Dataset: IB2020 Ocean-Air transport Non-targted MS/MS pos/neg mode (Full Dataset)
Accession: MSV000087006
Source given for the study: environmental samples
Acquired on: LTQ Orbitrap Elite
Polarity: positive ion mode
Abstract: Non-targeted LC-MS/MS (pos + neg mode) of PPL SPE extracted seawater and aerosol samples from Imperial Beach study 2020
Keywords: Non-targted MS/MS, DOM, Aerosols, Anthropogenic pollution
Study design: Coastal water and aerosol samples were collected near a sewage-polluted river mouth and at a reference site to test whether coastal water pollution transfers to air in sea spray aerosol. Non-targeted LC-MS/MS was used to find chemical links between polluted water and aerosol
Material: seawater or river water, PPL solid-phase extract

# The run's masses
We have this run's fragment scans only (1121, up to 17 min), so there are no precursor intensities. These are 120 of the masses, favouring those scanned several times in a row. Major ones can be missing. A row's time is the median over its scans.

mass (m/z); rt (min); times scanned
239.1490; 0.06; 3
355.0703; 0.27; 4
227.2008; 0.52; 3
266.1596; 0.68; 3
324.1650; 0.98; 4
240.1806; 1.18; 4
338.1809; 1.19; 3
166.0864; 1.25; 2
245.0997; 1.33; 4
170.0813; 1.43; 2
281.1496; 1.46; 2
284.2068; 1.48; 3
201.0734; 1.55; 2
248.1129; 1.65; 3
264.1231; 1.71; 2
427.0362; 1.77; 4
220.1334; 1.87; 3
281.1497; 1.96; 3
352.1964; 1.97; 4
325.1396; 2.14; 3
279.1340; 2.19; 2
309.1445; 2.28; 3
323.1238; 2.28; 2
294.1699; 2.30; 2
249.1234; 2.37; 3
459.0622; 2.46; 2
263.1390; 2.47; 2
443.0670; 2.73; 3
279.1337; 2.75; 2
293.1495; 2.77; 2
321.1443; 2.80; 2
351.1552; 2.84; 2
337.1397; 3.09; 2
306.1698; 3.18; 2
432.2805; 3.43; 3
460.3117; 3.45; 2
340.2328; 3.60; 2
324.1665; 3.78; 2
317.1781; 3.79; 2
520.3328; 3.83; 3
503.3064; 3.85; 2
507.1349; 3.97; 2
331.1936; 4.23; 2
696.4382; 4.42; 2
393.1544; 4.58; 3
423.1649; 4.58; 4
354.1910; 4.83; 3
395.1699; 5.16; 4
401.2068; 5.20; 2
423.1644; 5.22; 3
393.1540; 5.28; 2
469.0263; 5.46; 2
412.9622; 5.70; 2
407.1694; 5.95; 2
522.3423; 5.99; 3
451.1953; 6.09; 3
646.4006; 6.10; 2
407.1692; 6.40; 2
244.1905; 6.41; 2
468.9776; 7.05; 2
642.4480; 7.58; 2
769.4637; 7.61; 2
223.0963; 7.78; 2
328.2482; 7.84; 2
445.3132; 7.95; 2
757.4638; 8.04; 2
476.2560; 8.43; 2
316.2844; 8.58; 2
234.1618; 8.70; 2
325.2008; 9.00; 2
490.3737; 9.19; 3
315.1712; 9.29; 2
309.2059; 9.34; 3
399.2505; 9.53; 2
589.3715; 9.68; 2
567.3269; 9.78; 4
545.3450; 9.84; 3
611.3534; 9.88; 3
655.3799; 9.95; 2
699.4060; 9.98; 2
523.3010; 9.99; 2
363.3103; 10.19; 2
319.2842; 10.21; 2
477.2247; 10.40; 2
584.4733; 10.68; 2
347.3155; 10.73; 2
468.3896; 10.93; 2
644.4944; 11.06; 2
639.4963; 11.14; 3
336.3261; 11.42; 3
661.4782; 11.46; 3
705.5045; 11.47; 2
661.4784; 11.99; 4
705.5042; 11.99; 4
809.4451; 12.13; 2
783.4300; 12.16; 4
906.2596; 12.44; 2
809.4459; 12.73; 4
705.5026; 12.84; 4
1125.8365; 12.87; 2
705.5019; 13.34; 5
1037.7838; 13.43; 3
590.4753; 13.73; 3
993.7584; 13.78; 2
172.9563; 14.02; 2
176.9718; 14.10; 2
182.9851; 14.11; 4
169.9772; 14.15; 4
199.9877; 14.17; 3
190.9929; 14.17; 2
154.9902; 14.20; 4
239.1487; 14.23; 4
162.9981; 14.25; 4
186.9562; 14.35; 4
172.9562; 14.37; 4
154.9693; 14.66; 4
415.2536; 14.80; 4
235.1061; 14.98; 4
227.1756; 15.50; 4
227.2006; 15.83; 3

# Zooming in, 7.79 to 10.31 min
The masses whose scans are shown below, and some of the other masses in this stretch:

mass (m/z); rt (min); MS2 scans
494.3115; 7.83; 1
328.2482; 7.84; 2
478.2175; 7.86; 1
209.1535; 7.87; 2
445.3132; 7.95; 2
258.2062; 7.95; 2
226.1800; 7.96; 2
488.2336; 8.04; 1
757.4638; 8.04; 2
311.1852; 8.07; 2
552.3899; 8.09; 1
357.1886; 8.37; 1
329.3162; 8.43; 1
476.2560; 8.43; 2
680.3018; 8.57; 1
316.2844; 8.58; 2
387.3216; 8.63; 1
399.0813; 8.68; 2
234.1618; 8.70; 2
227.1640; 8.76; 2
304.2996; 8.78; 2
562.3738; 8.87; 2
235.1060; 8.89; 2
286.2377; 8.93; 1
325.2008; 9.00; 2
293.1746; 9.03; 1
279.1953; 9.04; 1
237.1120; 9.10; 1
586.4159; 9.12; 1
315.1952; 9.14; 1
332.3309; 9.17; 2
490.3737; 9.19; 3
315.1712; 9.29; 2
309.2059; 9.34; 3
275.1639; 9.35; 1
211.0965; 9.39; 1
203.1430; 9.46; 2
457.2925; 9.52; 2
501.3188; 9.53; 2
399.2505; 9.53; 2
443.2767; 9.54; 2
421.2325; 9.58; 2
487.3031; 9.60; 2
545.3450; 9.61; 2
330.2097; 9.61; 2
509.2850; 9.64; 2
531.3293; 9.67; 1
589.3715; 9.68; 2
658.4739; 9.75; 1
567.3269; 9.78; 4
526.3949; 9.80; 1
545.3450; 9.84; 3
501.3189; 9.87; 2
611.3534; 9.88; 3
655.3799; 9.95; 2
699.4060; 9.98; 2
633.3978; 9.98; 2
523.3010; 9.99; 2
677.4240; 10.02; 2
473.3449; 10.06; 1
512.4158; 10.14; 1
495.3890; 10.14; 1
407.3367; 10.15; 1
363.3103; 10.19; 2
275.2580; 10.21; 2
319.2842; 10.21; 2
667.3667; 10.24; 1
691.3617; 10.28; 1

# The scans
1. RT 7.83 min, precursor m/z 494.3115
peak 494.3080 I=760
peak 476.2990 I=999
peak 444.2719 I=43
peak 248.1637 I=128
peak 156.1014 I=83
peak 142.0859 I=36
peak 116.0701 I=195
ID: Composition C27H44NO7+; not identified further. (p = 1.00).
Assigned peaks:
494.3080 C27H44NO7+ precursor
476.2990 C27H42NO6+ (loss of H2O)
444.2719 C26H38NO5+
248.1637 C15H22NO2+
156.1014 C8H14NO2+
116.0701 C5H10NO2+

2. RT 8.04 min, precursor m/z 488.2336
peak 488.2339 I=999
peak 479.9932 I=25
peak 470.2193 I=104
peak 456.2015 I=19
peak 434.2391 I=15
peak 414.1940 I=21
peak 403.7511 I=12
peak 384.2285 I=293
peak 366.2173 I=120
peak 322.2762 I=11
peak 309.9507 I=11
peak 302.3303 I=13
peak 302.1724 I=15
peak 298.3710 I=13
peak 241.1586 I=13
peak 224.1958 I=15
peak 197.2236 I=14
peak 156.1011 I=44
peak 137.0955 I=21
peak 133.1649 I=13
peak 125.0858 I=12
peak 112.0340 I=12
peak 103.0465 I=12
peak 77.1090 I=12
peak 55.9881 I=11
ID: By mass alone: 156.1011 C8H14NO2+, 137.0955 C9H13O+.

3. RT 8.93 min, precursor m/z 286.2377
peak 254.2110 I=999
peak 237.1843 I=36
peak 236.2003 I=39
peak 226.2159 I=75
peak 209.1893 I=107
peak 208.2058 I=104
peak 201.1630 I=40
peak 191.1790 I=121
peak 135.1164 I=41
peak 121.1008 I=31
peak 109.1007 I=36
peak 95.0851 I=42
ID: Likely formula C16H31NO3 ([M+H]+, ion C16H32NO3+). (p = 0.98).
Assigned peaks:
254.2110 C15H28NO2+ (loss of CH4O)
226.2159 C14H28NO+ (loss of C2H4O2)
209.1893 C14H25O+ (loss of C2H7NO2)
208.2058 C14H26N+ (loss of C2H6O3)
201.1630 C15H21+
191.1790 C14H23+
135.1164 C10H15+
95.0851 C7H11+

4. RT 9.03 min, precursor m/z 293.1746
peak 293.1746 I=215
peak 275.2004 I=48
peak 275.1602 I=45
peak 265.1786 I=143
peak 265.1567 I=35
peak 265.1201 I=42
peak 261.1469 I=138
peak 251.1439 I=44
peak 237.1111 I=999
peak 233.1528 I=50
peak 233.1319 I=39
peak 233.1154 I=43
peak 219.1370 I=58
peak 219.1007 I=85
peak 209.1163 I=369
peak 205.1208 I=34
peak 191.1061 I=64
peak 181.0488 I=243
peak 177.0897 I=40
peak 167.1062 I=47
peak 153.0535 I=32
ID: Likely formula C17H24O4 ([M+H]+, ion C17H25O4+). (p = 0.78).
Assigned peaks:
293.1746 C17H25O4+ precursor
265.1786 C16H25O3+ (loss of CO)
261.1469 C16H21O3+ (loss of CH4O)
237.1111 C13H17O4+ (loss of C4H8)
233.1528 C15H21O2+ (loss of C2H4O2)
233.1154 C14H17O3+ (loss of C3H8O)
219.1370 C14H19O2+ (loss of C3H6O2)
219.1007 C13H15O3+ (loss of C4H10O)
209.1163 C12H17O3+ (loss of C5H8O)
191.1061 C12H15O2+
181.0488 C9H9O4+
177.0897 C11H13O2+
167.1062 C10H15O2+

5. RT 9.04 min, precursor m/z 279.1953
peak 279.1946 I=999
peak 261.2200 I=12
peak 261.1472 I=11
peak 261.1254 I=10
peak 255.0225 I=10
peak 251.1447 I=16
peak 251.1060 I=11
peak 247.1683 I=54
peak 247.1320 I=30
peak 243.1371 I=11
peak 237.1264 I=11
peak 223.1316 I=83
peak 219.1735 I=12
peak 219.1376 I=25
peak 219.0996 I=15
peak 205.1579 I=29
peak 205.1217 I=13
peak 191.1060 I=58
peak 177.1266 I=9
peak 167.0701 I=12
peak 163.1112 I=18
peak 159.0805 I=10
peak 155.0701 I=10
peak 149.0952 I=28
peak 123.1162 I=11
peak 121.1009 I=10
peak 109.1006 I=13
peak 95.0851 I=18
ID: Composition C17H27O3+; not identified further. (p = 0.99).
Assigned peaks:
279.1946 C17H27O3+ precursor
247.1683 C16H23O2+ (loss of CH4O)
223.1316 C13H19O3+ (loss of C4H8)
219.1735 C15H23O+ (loss of C2H4O2)
219.1376 C14H19O2+ (loss of C3H8O)
205.1579 C14H21O+ (loss of C3H6O2)
205.1217 C13H17O2+ (loss of C4H10O)
191.1060 C12H15O2+ (loss of C5H12O)
177.1266 C12H17O+
167.0701 C9H11O3+
163.1112 C11H15O+
155.0701 C8H11O3+
149.0952 C10H13O+
123.1162 C9H15+
121.1009 C9H13+
109.1006 C8H13+
95.0851 C7H11+

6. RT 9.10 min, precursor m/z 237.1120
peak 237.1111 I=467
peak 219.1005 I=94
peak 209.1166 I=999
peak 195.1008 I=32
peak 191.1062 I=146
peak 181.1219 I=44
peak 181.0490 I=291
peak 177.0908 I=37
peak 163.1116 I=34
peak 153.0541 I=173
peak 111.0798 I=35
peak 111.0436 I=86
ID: Composition C13H17O4+; not identified further. (p = 0.99).
Assigned peaks:
237.1111 C13H17O4+ precursor
219.1005 C13H15O3+ (loss of H2O)
209.1166 C12H17O3+ (loss of CO)
191.1062 C12H15O2+ (loss of CH2O2)
181.1219 C11H17O2+ (loss of C2O2)
181.0490 C9H9O4+ (loss of C4H8)
153.0541 C8H9O3+ (loss of C5H8O)
111.0436 C6H7O2+

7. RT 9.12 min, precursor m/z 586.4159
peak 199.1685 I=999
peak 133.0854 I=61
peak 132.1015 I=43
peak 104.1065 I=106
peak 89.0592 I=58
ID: [M+NH4]+ of C28H56O11, probably CCCCCCCCCC(=O)OCCOCCOCCOCCOCCOCCOCCOCCOCCO. (p = 0.77).
Assigned peaks:
199.1685 C12H23O2+
133.0854 C6H13O3+
89.0592 C4H9O2+
Ranked candidates for C28H56O11 [M+NH4]+:
CCCCCCCCCC(=O)OCCOCCOCCOCCOCCOCCOCCOCCOCCO, p=0.77
something else, p=0.23

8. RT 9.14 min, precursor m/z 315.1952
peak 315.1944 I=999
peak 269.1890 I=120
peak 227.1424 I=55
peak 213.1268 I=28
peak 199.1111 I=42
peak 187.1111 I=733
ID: 1,4a-dimethyl-9-oxo-7-propan-2-yl-3,4,10,10a-tetrahydro-2H-phenanthrene-1-carboxylic acid, C20H26O3, [M+H]+, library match (level 2). SMILES CC(C)c1ccc2c(c1)C(=O)CC1C(C)(C(=O)O)CCCC21C.
Assigned peaks:
315.1944 C20H27O3+ precursor
269.1890 C19H25O+ (loss of CH2O2)
227.1424 C16H19O+ (loss of C4H8O2)
213.1268 C15H17O+
199.1111 C14H15O+
187.1111 C13H15O+

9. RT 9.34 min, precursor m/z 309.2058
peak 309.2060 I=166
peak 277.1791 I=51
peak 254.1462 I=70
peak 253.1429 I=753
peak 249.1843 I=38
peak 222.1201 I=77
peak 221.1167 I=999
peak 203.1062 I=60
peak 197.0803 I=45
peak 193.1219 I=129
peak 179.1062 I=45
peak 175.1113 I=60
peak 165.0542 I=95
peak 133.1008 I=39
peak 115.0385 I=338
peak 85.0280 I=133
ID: Likely formula C18H28O4 ([M+H]+, ion C18H29O4+). (p = 0.94).
Assigned peaks:
309.2060 C18H29O4+ precursor
277.1791 C17H25O3+ (loss of CH4O)
253.1429 C14H21O4+ (loss of C4H8)
221.1167 C13H17O3+ (loss of C5H12O)
197.0803 C10H13O4+
193.1219 C12H17O2+
179.1062 C11H15O2+
175.1113 C12H15O+
165.0542 C9H9O3+
115.0385 C5H7O3+
85.0280 C4H5O2+

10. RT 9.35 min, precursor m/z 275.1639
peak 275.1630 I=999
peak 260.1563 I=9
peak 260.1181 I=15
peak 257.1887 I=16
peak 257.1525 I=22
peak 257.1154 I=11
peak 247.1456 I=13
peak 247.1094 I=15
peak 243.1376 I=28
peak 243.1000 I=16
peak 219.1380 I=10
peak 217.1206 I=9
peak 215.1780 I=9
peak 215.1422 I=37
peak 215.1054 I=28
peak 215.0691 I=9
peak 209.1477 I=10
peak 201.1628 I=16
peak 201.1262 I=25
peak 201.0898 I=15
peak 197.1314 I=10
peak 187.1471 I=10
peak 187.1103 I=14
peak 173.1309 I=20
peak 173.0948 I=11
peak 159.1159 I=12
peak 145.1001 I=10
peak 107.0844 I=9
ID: Composition C17H23O3+; not identified further. (p = 0.99).
Assigned peaks:
275.1630 C17H23O3+ precursor
257.1525 C17H21O2+ (loss of H2O)
243.1376 C16H19O2+ (loss of CH4O)
217.1206 C14H17O2+ (loss of C3H6O)
215.1422 C15H19O+ (loss of C2H4O2)
215.1054 C14H15O2+ (loss of C3H8O)
201.1628 C15H21+ (loss of C2H2O3)
201.1262 C14H17O+ (loss of C3H6O2)
201.0898 C13H13O2+ (loss of C4H10O)
197.1314 C15H17+ (loss of C2H6O3)
187.1471 C14H19+ (loss of C3H4O3)
187.1103 C13H15O+ (loss of C4H8O2)
173.1309 C13H17+
173.0948 C12H13O+
159.1159 C12H15+
145.1001 C11H13+
107.0844 C8H11+

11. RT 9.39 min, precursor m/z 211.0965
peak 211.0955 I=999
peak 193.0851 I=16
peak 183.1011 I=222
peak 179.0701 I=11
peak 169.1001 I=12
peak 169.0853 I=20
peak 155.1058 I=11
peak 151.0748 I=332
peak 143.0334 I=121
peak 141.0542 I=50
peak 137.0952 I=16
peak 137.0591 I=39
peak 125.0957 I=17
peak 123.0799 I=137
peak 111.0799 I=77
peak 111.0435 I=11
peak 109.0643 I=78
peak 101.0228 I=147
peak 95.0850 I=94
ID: Composition C11H15O4+; not identified further. (p = 1.00).
Assigned peaks:
211.0955 C11H15O4+ precursor
193.0851 C11H13O3+ (loss of H2O)
183.1011 C10H15O3+ (loss of CO)
169.0853 C9H13O3+ (loss of C2H2O)
151.0748 C9H11O2+ (loss of C2H4O2)
143.0334 C6H7O4+ (loss of C5H8)
141.0542 C7H9O3+ (loss of C4H6O)
137.0952 C9H13O+ (loss of C2H2O3)
137.0591 C8H9O2+ (loss of C3H6O2)
125.0957 C8H13O+ (loss of C3H2O3)
123.0799 C8H11O+ (loss of C3H4O3)
111.0799 C7H11O+
109.0643 C7H9O+
101.0228 C4H5O3+
95.0850 C7H11+

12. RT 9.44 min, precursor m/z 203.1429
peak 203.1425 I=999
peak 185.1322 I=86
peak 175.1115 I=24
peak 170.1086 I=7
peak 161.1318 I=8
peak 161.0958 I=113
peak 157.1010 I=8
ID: Composition C14H19O+; not identified further. (p = 1.00).
Assigned peaks:
203.1425 C14H19O+ precursor
185.1322 C14H17+ (loss of H2O)
175.1115 C12H15O+ (loss of C2H4)
161.1318 C12H17+ (loss of C2H2O)
161.0958 C11H13O+ (loss of C3H6)
157.1010 C12H13+ (loss of C2H6O)

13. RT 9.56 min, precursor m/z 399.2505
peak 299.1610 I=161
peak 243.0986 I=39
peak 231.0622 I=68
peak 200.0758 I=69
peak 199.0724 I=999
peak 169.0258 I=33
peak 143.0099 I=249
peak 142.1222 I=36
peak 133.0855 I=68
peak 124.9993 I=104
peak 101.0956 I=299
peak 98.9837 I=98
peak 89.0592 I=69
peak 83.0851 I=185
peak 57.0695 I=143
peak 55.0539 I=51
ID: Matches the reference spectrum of Tri(butoxyethyl)phosphate. Formula C18H39O7P, ion [M+H]+, structure CCCCOCCOP(=O)(OCCOCCCC)OCCOCCCC.
Assigned peaks:
299.1610 C12H28O6P+
243.0986 C8H20O6P+
199.0724 C6H16O5P+
143.0099 C2H8O5P+
124.9993 C2H6O4P+
101.0956 C6H13O+
98.9837 H4O4P+
83.0851 C6H11+
57.0695 C4H9+

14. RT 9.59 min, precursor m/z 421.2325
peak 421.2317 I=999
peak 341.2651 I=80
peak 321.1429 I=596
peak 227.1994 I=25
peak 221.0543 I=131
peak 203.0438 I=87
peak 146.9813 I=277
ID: Comes out with scan 13, and the two masses fit one molecule, C18H39O7P, as [M+H]+ there and [M+Na]+ here. So this ion is probably C18H39NaO7P+.
Assigned peaks:
421.2317 C18H39NaO7P+ precursor
321.1429 C12H27NaO6P+
221.0543 C6H15NaO5P+
203.0438 C6H13NaO4P+
146.9813 C2H5NaO4P+

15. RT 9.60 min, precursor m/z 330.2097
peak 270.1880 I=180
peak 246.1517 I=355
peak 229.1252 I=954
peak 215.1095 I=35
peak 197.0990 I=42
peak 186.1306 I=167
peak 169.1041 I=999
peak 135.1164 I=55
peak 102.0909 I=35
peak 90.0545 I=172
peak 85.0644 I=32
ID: Likely formula C17H31NO3S ([M+H]+, ion C17H32NO3S+). (p = 0.92).
Assigned peaks:
270.1880 C15H28NOS+ (loss of C2H4O2)
246.1517 C12H24NO2S+ (loss of C5H8O)
229.1252 C12H21O2S+
197.0990 C11H17OS+
186.1306 C10H20NS+
169.1041 C10H17S+
135.1164 C10H15+
90.0545 C3H8NO2+

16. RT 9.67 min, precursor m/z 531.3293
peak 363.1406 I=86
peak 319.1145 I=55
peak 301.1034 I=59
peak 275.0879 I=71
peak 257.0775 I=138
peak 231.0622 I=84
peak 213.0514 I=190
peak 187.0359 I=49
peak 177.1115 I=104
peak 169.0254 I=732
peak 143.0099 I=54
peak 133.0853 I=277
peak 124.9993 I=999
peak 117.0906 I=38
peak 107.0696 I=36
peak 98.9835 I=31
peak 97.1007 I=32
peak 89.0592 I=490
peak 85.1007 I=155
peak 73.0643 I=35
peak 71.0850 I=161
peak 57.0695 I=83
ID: Likely formula C24H51O10P ([M+H]+, ion C24H52O10P+). (p = 0.97).
Assigned peaks:
363.1406 C12H28O10P+
319.1145 C10H24O9P+
301.1034 C10H22O8P+
275.0879 C8H20O8P+
257.0775 C8H18O7P+
231.0622 C6H16O7P+
213.0514 C6H14O6P+
187.0359 C4H12O6P+
177.1115 C8H17O4+
169.0254 C4H10O5P+
143.0099 C2H8O5P+
133.0853 C6H13O3+
124.9993 C2H6O4P+
89.0592 C4H9O2+
85.1007 C6H13+
71.0850 C5H11+
57.0695 C4H9+
Ranked candidates for C24H51O10P [M+H]+:
CCCCCCCCCCCCOCCOCCOCCOCCOCCOCCOP(=O)(O)O (in silico), p=0.21
something else, p=0.79

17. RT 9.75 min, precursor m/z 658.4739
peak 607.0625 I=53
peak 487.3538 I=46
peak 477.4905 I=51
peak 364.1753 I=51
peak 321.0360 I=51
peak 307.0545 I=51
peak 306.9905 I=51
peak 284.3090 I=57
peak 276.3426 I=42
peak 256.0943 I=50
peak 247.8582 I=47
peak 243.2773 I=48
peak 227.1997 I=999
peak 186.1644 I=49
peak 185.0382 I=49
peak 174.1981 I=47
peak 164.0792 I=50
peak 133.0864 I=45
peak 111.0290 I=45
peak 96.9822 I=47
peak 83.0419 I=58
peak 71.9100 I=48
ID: Tentatively CCCCCCCCCCCC(=O)OCCOCCOCCOCCOCCOCCOCCOCCOCCOCCO or a related isomer (C32H64O12, [M+NH4]+). This scan alone may not settle the call. (p = 0.69).
Assigned peaks:
227.1997 C14H27O2+
111.0290 C2H7O5+

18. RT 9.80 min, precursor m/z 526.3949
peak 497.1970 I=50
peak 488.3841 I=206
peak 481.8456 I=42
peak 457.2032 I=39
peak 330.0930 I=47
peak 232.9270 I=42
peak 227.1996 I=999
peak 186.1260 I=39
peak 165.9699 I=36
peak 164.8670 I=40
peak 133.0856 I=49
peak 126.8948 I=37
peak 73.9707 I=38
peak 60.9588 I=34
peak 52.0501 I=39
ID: Composition C26H56NO9+; not identified further. Another ion of the same compound would help confirm this. (p = 0.93).
Assigned peaks:
227.1996 C14H27O2+
133.0856 C6H13O3+

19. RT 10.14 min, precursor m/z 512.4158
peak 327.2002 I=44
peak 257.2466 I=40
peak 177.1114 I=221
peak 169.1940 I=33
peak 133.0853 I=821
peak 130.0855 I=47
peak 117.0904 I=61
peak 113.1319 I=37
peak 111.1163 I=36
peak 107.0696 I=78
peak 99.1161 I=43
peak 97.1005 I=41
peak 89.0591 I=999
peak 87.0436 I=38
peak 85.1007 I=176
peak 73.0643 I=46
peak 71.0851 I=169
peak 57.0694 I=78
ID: Tentatively Dodecylheptaglycol, CCCCCCCCCCCCOCCOCCOCCOCCOCCOCCOCCO or a related isomer (C26H54O8, [M+NH4]+). (p = 0.69).
Assigned peaks:
327.2002 C14H31O8+
177.1114 C8H17O4+
133.0853 C6H13O3+
117.0904 C6H13O2+
107.0696 C4H11O3+
99.1161 C7H15+
97.1005 C7H13+
89.0591 C4H9O2+
85.1007 C6H13+
73.0643 C4H9O+
71.0851 C5H11+
57.0694 C4H9+

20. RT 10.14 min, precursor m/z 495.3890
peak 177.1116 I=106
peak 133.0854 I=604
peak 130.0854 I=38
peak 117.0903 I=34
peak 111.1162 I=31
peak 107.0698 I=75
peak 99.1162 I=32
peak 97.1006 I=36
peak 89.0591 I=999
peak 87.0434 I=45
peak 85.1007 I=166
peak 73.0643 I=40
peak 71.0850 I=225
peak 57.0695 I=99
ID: Appears at about the same time as scan 19, and the two masses fit one molecule, C26H54O8, as [M+NH4]+ there and [M+H]+ here. So this ion is probably C26H55O8+.
Assigned peaks:
177.1116 C8H17O4+
133.0854 C6H13O3+
107.0698 C4H11O3+
89.0591 C4H9O2+
87.0434 C4H7O2+
85.1007 C6H13+
71.0850 C5H11+
57.0695 C4H9+

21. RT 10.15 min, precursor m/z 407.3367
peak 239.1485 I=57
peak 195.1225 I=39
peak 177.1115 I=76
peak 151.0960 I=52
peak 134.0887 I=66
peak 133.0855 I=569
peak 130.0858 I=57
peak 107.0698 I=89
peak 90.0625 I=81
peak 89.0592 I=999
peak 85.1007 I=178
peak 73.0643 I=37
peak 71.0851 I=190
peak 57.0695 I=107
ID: [M+H]+ of Laureth-5 (C22H46O6); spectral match. CCCCCCCCCCCCOCCOCCOCCOCCOCCO Branching and double-bond position are not determined by this spectrum.
Assigned peaks:
239.1485 C10H23O6+
195.1225 C8H19O5+
151.0960 C6H15O4+
85.1007 C6H13+
73.0643 C4H9O+
71.0851 C5H11+
57.0695 C4H9+

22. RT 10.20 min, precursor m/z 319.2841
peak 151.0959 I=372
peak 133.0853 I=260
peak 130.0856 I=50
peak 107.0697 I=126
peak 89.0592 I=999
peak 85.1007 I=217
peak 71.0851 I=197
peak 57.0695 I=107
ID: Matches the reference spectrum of Triethylene Glycol Monododecyl Ether. Formula C18H38O4, ion [M+H]+, structure CCCCCCCCCCCCOCCOCCOCCO. Chain isomers are possible.
Assigned peaks:
151.0959 C6H15O4+
107.0697 C4H11O3+
85.1007 C6H13+
71.0851 C5H11+
57.0695 C4H9+

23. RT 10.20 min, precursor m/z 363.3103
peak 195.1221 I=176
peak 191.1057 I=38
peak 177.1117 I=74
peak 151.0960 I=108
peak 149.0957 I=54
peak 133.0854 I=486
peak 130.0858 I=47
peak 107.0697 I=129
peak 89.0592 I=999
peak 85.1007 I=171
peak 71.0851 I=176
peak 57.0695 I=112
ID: C20H42O5, [M+H]+: 3,6,9,12-Tetraoxatetracosan-1-ol or an isomer (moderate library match). CCCCCCCCCCCCOCCOCCOCCOCCO Branching and double-bond position are not determined by this spectrum.
Assigned peaks:
195.1221 C8H19O5+
151.0960 C6H15O4+
107.0697 C4H11O3+
85.1007 C6H13+
71.0851 C5H11+
57.0695 C4H9+

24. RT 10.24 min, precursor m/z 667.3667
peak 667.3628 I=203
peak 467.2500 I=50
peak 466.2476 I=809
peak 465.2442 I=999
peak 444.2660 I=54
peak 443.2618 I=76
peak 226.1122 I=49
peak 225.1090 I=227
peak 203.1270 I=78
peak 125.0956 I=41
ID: Likely formula C33H56O12 ([M+Na]+, ion C33H56NaO12+). (p = 0.99).
Assigned peaks:
667.3628 C33H56NaO12+ precursor
465.2442 C23H38NaO8+
443.2618 C23H39O8+
225.1090 C10H18NaO4+
203.1270 C10H19O4+
125.0956 C8H13O+
Ranked candidates for C33H56O12 [M+Na]+:
COC(=O)CCCCCCCC(=O)OCC(COC(=O)CCCCCCCC(=O)OC)OC(=O)CCCCCCCC(=O)OC (in silico), p=0.20
something else, p=0.80

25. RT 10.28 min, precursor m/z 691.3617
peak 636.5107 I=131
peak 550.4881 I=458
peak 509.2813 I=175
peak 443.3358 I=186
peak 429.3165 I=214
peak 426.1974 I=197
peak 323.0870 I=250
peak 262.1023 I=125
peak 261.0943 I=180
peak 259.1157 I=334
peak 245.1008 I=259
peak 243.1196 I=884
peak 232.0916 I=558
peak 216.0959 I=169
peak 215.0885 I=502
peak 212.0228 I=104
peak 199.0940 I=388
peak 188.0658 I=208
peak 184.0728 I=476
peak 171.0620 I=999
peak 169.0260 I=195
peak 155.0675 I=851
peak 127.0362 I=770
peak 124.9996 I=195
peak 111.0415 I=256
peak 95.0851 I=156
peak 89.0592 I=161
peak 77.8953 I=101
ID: By mass alone: 95.0851 C7H11+, 89.0592 C4H9O2+. Often a marker: 89.0592 (polyethylene glycol unit); isomers are possible.

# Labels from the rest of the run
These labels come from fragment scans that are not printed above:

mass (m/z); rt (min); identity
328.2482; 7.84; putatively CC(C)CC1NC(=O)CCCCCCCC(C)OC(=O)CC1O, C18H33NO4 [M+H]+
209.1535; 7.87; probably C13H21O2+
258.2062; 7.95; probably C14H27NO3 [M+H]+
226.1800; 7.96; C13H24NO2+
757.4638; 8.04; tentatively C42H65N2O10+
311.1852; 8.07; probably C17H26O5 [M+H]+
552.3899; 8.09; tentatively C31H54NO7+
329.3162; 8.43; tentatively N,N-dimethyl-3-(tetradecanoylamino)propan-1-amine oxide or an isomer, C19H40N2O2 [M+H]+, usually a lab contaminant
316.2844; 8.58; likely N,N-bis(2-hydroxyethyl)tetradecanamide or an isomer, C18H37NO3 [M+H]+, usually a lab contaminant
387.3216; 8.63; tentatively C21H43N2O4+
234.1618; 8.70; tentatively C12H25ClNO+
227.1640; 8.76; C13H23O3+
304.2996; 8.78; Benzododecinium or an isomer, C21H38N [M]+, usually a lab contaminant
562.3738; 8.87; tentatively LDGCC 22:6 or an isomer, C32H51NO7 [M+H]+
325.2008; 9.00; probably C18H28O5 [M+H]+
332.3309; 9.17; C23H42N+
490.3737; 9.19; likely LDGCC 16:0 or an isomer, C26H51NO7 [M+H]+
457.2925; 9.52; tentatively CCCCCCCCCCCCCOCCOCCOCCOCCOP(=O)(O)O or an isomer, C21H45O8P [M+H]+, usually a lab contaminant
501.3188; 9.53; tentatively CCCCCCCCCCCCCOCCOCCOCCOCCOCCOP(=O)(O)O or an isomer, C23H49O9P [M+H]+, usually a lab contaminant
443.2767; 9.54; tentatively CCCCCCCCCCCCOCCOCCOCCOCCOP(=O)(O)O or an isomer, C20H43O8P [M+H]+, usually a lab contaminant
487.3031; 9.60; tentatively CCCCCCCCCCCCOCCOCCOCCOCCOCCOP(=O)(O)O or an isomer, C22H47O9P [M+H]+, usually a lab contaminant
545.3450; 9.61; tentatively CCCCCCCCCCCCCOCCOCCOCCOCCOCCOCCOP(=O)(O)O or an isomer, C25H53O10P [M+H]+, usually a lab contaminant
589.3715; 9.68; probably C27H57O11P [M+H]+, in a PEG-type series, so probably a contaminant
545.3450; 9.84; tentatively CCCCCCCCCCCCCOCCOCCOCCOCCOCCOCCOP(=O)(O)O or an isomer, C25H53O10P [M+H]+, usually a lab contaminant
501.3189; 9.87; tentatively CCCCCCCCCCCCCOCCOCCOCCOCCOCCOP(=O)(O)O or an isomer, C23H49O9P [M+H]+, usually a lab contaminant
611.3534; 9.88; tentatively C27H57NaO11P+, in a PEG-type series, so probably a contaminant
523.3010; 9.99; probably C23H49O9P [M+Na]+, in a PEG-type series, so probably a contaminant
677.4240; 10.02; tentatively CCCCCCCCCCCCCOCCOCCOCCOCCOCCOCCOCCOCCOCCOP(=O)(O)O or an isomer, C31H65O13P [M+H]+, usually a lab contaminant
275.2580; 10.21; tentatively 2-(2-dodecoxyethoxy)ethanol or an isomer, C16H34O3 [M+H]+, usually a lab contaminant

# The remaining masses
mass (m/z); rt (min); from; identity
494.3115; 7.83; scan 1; C27H44NO7+
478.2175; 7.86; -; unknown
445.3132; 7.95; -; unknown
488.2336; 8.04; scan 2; unknown
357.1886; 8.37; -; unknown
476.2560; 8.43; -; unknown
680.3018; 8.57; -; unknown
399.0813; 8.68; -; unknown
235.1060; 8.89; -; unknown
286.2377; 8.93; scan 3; probably C16H31NO3 [M+H]+
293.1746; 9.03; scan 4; probably C17H24O4 [M+H]+
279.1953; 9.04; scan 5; C17H27O3+
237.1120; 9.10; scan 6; C13H17O4+
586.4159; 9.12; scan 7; likely CCCCCCCCCC(=O)OCCOCCOCCOCCOCCOCCOCCOCCOCCO, C28H56O11 [M+NH4]+, usually a lab contaminant
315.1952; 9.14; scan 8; putatively 1,4a-dimethyl-9-oxo-7-propan-2-yl-3,4,10,10a-tetrahydro-2H-phenanthrene-1-carboxylic acid, C20H26O3 [M+H]+
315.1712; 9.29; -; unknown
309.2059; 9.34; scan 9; probably C18H28O4 [M+H]+
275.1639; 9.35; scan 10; C17H23O3+
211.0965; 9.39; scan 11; C11H15O4+
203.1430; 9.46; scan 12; C14H19O+
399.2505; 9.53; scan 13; putatively Tri(butoxyethyl)phosphate, C18H39O7P [M+H]+, usually a lab contaminant
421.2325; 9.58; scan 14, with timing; probably [M+Na]+ of the molecule that gives 399.2505 (putatively Tri(butoxyethyl)phosphate), usually a lab contaminant
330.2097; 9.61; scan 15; probably C17H31NO3S [M+H]+
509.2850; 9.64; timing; probably [M+Na]+ of the molecule that gives 487.3031 (tentatively CCCCCCCCCCCCOCCOCCOCCOCCOCCOP(=O)(O)O or an isomer), usually a lab contaminant
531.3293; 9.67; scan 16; probably C24H51O10P [M+H]+
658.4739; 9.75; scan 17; tentatively CCCCCCCCCCCC(=O)OCCOCCOCCOCCOCCOCCOCCOCCOCCOCCO or an isomer, C32H64O12 [M+NH4]+, usually a lab contaminant
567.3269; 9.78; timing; probably [M+Na]+ of the molecule that gives 545.3450 (tentatively CCCCCCCCCCCCCOCCOCCOCCOCCOCCOCCOP(=O)(O)O or an isomer), usually a lab contaminant
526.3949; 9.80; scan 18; probably C26H56NO9+
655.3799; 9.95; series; probably an ethoxylated polymer, one of a series 44.026 Da apart in neutral mass
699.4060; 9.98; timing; probably [M+Na]+ of the molecule that gives 677.4240 (C31H65O13P), usually a lab contaminant
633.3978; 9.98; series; probably an ethoxylated polymer, one of a series 44.026 Da apart in neutral mass
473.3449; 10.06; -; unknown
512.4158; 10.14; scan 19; tentatively Dodecylheptaglycol or an isomer, C26H54O8 [M+NH4]+, usually a lab contaminant
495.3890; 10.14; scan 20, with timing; probably [M+H]+ of the molecule that gives 512.4158 (tentatively Dodecylheptaglycol or an isomer), usually a lab contaminant
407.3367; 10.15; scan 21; putatively Laureth-5 or an isomer, C22H46O6 [M+H]+, usually a lab contaminant
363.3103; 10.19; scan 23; tentatively 3,6,9,12-Tetraoxatetracosan-1-ol or an isomer, C20H42O5 [M+H]+, usually a lab contaminant
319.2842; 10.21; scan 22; putatively Triethylene Glycol Monododecyl Ether or an isomer, C18H38O4 [M+H]+, usually a lab contaminant
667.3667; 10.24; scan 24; probably C33H56O12 [M+Na]+
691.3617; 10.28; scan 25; unknown

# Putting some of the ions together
- At 9.53 min, 2 masses probably come from one molecule, putatively Tri(butoxyethyl)phosphate (C18H39O7P), usually a lab contaminant: 399.2505 [M+H]+ and 421.2325 [M+Na]+.
- At 9.60 min, 2 masses probably come from one molecule, tentatively CCCCCCCCCCCCOCCOCCOCCOCCOCCOP(=O)(O)O or an isomer (C22H47O9P), usually a lab contaminant: 487.3031 [M+H]+ and 509.2850 [M+Na]+.
- At 9.84 min, 2 masses probably come from one molecule, tentatively CCCCCCCCCCCCCOCCOCCOCCOCCOCCOCCOP(=O)(O)O or an isomer (C25H53O10P), usually a lab contaminant: 545.3450 [M+H]+ and 567.3269 [M+Na]+.
- At 10.02 min, 2 masses probably come from one molecule, tentatively CCCCCCCCCCCCCOCCOCCOCCOCCOCCOCCOCCOCCOCCOP(=O)(O)O or an isomer (C31H65O13P), usually a lab contaminant: 677.4240 [M+H]+ and 699.4060 [M+Na]+.
- At 10.14 min, 2 masses probably come from one molecule, tentatively Dodecylheptaglycol or an isomer (C26H54O8), usually a lab contaminant: 512.4158 [M+NH4]+ and 495.3890 [M+H]+.